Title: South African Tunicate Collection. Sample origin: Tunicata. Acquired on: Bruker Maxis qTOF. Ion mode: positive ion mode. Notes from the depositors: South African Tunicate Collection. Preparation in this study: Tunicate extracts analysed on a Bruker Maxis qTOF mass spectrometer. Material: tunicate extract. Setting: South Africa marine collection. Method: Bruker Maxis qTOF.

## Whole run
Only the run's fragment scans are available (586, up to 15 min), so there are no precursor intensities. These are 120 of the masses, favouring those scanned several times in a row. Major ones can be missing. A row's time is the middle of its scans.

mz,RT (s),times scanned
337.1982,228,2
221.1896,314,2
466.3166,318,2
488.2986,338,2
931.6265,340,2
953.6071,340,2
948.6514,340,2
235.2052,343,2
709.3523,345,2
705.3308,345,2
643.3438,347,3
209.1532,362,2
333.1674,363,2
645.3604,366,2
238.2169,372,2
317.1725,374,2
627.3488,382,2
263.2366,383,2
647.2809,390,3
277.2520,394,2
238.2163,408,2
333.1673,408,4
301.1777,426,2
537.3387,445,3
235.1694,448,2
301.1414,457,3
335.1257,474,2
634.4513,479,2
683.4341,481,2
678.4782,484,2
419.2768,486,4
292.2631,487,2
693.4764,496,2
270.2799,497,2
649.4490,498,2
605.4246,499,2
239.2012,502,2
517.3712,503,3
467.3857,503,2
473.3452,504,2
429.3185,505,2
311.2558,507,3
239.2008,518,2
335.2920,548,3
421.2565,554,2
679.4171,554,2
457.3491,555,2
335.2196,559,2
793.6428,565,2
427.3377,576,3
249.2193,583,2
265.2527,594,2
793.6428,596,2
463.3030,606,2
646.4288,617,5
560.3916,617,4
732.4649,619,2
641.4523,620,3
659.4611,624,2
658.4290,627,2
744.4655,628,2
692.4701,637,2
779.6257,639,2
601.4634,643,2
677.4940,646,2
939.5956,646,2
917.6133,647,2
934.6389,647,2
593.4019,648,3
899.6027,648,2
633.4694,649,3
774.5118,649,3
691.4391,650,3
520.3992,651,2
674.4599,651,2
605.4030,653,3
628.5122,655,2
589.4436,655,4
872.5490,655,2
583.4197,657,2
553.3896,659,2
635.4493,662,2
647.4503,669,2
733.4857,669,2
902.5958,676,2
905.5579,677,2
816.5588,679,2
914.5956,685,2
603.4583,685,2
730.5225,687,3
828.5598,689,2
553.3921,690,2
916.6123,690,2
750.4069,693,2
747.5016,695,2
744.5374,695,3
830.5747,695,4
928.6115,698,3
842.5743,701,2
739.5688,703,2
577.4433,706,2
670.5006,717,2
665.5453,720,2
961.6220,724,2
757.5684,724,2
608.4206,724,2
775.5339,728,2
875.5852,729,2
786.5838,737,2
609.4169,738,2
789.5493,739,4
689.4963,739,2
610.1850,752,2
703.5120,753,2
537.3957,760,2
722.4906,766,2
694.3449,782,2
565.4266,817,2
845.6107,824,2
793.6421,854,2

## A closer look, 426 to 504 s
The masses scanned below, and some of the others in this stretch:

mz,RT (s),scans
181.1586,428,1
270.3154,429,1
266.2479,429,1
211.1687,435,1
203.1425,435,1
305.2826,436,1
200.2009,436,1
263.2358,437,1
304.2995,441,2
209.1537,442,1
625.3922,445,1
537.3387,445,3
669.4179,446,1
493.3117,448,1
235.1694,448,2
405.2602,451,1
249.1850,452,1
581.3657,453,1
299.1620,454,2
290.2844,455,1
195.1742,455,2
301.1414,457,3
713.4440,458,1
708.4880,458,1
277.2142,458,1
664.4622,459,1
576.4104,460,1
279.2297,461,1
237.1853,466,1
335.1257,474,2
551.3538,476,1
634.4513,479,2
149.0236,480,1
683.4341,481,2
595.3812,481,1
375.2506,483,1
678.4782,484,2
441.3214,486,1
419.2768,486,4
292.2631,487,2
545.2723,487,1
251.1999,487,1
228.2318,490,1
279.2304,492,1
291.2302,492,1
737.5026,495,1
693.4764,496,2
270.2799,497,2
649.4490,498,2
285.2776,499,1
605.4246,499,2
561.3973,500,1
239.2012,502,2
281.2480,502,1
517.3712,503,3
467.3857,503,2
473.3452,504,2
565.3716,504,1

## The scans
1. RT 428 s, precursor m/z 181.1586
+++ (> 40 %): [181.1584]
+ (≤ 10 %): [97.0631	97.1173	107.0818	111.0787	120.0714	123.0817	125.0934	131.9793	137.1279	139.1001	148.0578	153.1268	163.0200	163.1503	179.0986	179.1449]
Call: Likely formula C12H20O ([M+H]+, ion C12H21O+).

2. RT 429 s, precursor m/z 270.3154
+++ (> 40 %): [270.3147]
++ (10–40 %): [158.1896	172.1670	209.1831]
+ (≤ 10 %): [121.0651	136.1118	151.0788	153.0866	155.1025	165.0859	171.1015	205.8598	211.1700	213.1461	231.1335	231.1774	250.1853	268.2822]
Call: Tentative composition C18H40N+.

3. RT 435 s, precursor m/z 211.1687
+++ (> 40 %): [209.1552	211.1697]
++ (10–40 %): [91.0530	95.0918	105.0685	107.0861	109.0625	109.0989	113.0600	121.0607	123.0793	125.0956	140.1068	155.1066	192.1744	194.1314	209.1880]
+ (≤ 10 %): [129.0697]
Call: The ion is C13H23O2+.

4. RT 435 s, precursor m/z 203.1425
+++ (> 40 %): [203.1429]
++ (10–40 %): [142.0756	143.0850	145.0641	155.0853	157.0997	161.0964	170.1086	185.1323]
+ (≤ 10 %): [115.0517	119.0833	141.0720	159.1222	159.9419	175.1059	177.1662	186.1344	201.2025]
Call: Tentative composition C14H19O+. This scan alone may not settle the call.

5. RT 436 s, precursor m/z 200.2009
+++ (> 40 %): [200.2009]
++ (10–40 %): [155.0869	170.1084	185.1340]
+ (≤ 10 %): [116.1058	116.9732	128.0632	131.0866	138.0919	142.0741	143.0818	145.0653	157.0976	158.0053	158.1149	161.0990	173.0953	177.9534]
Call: Tentative composition C12H26NO+.

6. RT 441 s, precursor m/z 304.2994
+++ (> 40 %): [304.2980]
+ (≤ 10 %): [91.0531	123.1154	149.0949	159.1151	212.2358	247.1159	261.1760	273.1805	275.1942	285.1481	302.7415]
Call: Tentative composition C21H38N+.

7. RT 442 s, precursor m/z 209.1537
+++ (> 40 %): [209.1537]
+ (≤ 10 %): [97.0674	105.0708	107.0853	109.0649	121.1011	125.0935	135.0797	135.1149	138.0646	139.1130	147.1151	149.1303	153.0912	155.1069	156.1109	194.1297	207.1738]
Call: The ion is C13H21O2+.

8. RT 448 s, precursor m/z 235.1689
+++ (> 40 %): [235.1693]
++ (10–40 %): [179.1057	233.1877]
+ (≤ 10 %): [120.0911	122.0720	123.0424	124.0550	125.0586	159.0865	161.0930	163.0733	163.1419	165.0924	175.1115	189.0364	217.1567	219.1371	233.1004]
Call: Likely formula C15H22O2 ([M+H]+, ion C15H23O2+).

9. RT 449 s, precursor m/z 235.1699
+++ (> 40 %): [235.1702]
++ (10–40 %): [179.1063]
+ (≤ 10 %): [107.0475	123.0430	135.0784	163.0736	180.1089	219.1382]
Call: C15H22O2, seen as [M+H]+; assigned to 3,5-Ditert-butyl-4-hydroxybenzaldehyde, CC(C)(C)c1cc(C=O)cc(C(C)(C)C)c1O. Confidence 0.90.
Peak assignments: 123.0430 C7H7O2+; 179.1063 C11H15O2+ (*c1cc(C=O)cc(C(C)(C)C)c1O); 219.1382 C14H19O2+; 235.1702 C15H23O2+ precursor
Structure candidates for C15H22O2 [M+H]+, most likely first: 3,5-Ditert-butyl-4-hydroxybenzaldehyde, CC(C)(C)c1cc(C=O)cc(C(C)(C)C)c1O (0.90); 3,5-Di-tert-butylsalicylaldehyde, CC(C)(C)c1cc(C=O)c(O)c(C(C)(C)C)c1 (0.05); none of these (0.05)

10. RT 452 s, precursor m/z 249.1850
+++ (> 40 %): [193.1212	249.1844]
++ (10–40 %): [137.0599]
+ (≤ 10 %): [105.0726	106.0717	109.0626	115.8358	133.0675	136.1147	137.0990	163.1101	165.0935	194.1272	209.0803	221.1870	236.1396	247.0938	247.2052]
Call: Likely formula C16H24O2 ([M+H]+, ion C16H25O2+). Confidence 0.74.
Peak assignments: 137.0599 C8H9O2+; 193.1212 C12H17O2+; 249.1844 C16H25O2+ precursor

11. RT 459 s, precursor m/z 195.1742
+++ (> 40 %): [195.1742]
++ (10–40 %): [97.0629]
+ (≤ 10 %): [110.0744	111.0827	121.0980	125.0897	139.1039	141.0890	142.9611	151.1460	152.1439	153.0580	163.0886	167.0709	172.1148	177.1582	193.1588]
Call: Likely formula C13H22O ([M+H]+, ion C13H23O+).

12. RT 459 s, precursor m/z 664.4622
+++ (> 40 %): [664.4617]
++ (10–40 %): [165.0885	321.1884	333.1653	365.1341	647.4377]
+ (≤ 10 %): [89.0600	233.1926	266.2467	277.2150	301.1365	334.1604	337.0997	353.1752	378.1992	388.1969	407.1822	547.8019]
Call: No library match. Formula: undetermined. Mass differences fit NH3 to 647.4377. Small ions: 89.0600 C4H9O2+.

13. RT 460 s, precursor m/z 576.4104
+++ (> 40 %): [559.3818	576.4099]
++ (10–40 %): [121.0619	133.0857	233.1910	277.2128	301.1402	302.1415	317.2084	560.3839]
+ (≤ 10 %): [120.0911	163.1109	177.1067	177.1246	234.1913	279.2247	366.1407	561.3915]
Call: C29H55N5NaO5+ fits the precursor's mass; [M+Na]+ of C29H55N5O5. Structure not assigned.
Peak assignments: 233.1910 C16H25O+; 234.1913 C9H24N5O2+; 559.3818 C29H52N4NaO5+; 576.4099 C29H55N5NaO5+ precursor

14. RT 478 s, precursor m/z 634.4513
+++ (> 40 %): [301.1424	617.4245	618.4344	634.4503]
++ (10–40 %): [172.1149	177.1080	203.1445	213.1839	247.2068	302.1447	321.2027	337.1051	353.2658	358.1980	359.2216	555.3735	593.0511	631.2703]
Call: Tentative composition C33H64NO10+. This scan alone may not settle the call. Confidence 0.86.
Peak assignments: 203.1445 C14H19O+; 213.1839 C13H25O2+; 247.2068 C17H27O+; 301.1424 C18H21O4+; 617.4245 C33H61O10+; 634.4503 C33H64NO10+ precursor

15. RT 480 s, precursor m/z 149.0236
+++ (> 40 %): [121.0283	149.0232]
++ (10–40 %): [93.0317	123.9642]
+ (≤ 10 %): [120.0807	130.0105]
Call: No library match. Candidate ion formulas, none certain: C8H5O3+, score 0.43. Mass differences fit CO to 121.0283.

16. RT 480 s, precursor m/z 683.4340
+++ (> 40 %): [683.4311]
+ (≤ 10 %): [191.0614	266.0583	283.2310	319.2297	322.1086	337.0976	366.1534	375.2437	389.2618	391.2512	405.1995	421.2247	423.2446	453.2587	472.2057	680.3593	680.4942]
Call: Tentative composition C35H64NaO11+. Another ion of the same compound would help confirm this.

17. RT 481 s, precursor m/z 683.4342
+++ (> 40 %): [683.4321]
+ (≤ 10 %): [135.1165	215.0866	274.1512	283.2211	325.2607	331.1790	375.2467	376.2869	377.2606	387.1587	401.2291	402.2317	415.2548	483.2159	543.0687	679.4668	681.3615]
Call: Tentative composition C35H64NaO11+. Another ion of the same compound would help confirm this.

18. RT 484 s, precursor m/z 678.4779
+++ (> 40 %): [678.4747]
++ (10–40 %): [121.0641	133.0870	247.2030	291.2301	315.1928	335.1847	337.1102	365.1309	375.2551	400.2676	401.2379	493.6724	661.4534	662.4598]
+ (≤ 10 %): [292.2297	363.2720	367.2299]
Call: Tentative composition C35H68NO11+. Confidence 0.73.
Peak assignments: 121.0641 C8H9O+; 133.0870 C6H13O3+; 291.2301 C19H31O2+; 292.2297 C18H30NO2+; 335.1847 C19H27O5+; 363.2720 C19H39O6+; 400.2676 C21H38NO6+; 401.2379 C17H37O10+; 661.4534 C35H65O11+; 678.4747 C35H68NO11+ precursor

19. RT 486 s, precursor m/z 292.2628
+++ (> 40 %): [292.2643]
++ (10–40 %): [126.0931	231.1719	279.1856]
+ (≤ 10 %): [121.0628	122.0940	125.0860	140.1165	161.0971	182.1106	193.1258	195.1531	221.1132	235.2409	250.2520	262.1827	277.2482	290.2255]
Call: Tentative composition C19H34NO+.

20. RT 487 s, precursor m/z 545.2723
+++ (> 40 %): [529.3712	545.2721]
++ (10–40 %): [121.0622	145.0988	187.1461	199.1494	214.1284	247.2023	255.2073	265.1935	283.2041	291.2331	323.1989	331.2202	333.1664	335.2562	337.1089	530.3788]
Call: Tentative composition C28H42NaO9+. Confidence 0.57.
Peak assignments: 121.0622 C6H10NaO+; 199.1494 C15H19+; 247.2023 C15H28NaO+; 291.2331 C19H31O2+; 333.1664 C17H26NaO5+; 545.2721 C28H42NaO9+ precursor

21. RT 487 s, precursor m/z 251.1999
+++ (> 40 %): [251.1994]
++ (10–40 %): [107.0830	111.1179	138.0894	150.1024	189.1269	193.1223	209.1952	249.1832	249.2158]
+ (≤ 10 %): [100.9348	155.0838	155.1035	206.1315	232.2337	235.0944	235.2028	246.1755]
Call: Tentative composition C16H27O2+.

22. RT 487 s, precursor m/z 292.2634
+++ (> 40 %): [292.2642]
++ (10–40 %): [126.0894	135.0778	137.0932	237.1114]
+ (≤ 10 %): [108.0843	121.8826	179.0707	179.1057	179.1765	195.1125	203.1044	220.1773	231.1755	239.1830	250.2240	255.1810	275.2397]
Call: Tentative composition C19H34NO+.

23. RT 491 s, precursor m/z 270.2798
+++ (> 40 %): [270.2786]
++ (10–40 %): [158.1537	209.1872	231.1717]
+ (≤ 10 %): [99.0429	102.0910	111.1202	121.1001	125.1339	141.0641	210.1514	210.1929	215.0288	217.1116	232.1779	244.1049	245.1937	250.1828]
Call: Tentative composition C17H36NO+.

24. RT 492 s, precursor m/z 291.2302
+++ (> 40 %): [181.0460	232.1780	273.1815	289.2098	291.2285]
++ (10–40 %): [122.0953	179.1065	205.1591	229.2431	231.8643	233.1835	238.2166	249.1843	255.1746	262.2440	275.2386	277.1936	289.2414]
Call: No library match. Formula: undetermined. Mass differences fit C3H6 to 249.1843.

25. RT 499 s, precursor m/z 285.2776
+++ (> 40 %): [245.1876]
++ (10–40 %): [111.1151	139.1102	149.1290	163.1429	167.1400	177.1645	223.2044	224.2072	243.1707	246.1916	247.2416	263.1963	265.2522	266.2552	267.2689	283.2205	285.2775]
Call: Tentative composition C18H37O2+. Much of the strong signal is not assigned to this ion.

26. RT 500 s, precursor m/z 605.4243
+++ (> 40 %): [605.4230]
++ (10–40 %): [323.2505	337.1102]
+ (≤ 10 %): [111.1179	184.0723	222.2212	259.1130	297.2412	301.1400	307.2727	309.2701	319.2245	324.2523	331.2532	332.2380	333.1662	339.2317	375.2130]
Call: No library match. Formula: undetermined. Small ions: 111.1179 C8H15+.

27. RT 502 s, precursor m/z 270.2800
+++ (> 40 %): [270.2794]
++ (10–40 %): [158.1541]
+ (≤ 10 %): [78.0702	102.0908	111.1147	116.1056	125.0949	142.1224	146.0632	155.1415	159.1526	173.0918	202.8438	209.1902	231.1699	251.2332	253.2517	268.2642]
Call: Likely formula C17H35NO ([M+H]+, ion C17H36NO+). Confidence 0.98.
Peak assignments: 102.0908 C5H12NO+; 142.1224 C8H16NO+; 158.1541 C9H20NO+; 253.2517 C17H33O+; 270.2794 C17H36NO+ precursor
Structure candidates for C17H35NO [M+H]+, most likely first: N-octylnonanamide, CCCCCCCCNC(=O)CCCCCCCC (0.48); N-dodecylpentanamide, CCCCCCCCCCCCNC(=O)CCCC (0.07); 7-methyl-N-octyloctanamide, CCCCCCCCNC(=O)CCCCCC(C)C (0.04); none of these (0.41)

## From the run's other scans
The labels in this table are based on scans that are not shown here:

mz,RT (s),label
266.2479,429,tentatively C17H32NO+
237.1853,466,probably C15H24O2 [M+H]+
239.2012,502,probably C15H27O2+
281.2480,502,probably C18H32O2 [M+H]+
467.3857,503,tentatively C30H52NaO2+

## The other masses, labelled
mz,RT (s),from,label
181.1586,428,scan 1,probably C12H20O [M+H]+
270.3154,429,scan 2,tentatively C18H40N+
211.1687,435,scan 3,probably C13H23O2+
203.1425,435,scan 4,tentatively C14H19O+
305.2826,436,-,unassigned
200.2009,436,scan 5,tentatively C12H26NO+
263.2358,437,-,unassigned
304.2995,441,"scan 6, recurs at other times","tentatively C21H38N+ (perhaps background, or a peak's tail)"
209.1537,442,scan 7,probably C13H21O2+
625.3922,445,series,"probably a PEG-type polymer or detergent, in a series 44.026 Da apart in neutral mass"
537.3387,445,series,"probably a PEG-type polymer or detergent, in a series 44.026 Da apart in neutral mass"
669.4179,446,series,"probably a PEG-type polymer or detergent, in a series 44.026 Da apart in neutral mass"
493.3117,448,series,"probably a PEG-type polymer or detergent, in a series 44.026 Da apart in neutral mass"
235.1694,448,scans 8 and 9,"3,5-Ditert-butyl-4-hydroxybenzaldehyde, C15H22O2 [M+H]+, usually a lab contaminant"
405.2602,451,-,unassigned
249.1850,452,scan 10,probably C16H24O2 [M+H]+
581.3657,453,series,"probably a PEG-type polymer or detergent, in a series 44.026 Da apart in neutral mass"
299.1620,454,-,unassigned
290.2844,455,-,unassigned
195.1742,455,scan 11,probably C13H22O [M+H]+
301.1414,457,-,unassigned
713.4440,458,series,"probably a PEG-type polymer or detergent, in a series 44.026 Da apart in neutral mass"
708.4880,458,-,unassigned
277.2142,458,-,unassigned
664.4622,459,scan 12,unassigned
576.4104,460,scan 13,probably C29H55N5O5 [M+Na]+
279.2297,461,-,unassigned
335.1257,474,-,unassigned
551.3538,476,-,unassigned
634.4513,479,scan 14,tentatively C33H64NO10+
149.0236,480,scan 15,unassigned
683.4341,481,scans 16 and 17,tentatively C35H64NaO11+
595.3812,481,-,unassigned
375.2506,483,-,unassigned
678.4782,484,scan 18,tentatively C35H68NO11+
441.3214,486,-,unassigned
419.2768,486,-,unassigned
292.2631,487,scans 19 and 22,tentatively C19H34NO+
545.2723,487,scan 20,tentatively C28H42NaO9+
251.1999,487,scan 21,tentatively C16H27O2+
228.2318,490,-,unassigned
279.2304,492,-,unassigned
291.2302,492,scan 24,unassigned
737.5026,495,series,"probably a PEG-type polymer or detergent, in a series 44.026 Da apart in neutral mass"
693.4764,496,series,"probably a PEG-type polymer or detergent, in a series 44.026 Da apart in neutral mass"
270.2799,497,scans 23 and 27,probably C17H35NO [M+H]+
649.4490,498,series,"probably a PEG-type polymer or detergent, in a series 44.026 Da apart in neutral mass"
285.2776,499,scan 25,tentatively C18H37O2+ (the spectrum may be mixed)
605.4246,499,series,"probably a PEG-type polymer or detergent, in a series 44.026 Da apart in neutral mass"
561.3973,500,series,"probably a PEG-type polymer or detergent, in a series 44.026 Da apart in neutral mass"
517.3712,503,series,"probably a PEG-type polymer or detergent, in a series 44.026 Da apart in neutral mass"
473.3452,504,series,"probably a PEG-type polymer or detergent, in a series 44.026 Da apart in neutral mass"
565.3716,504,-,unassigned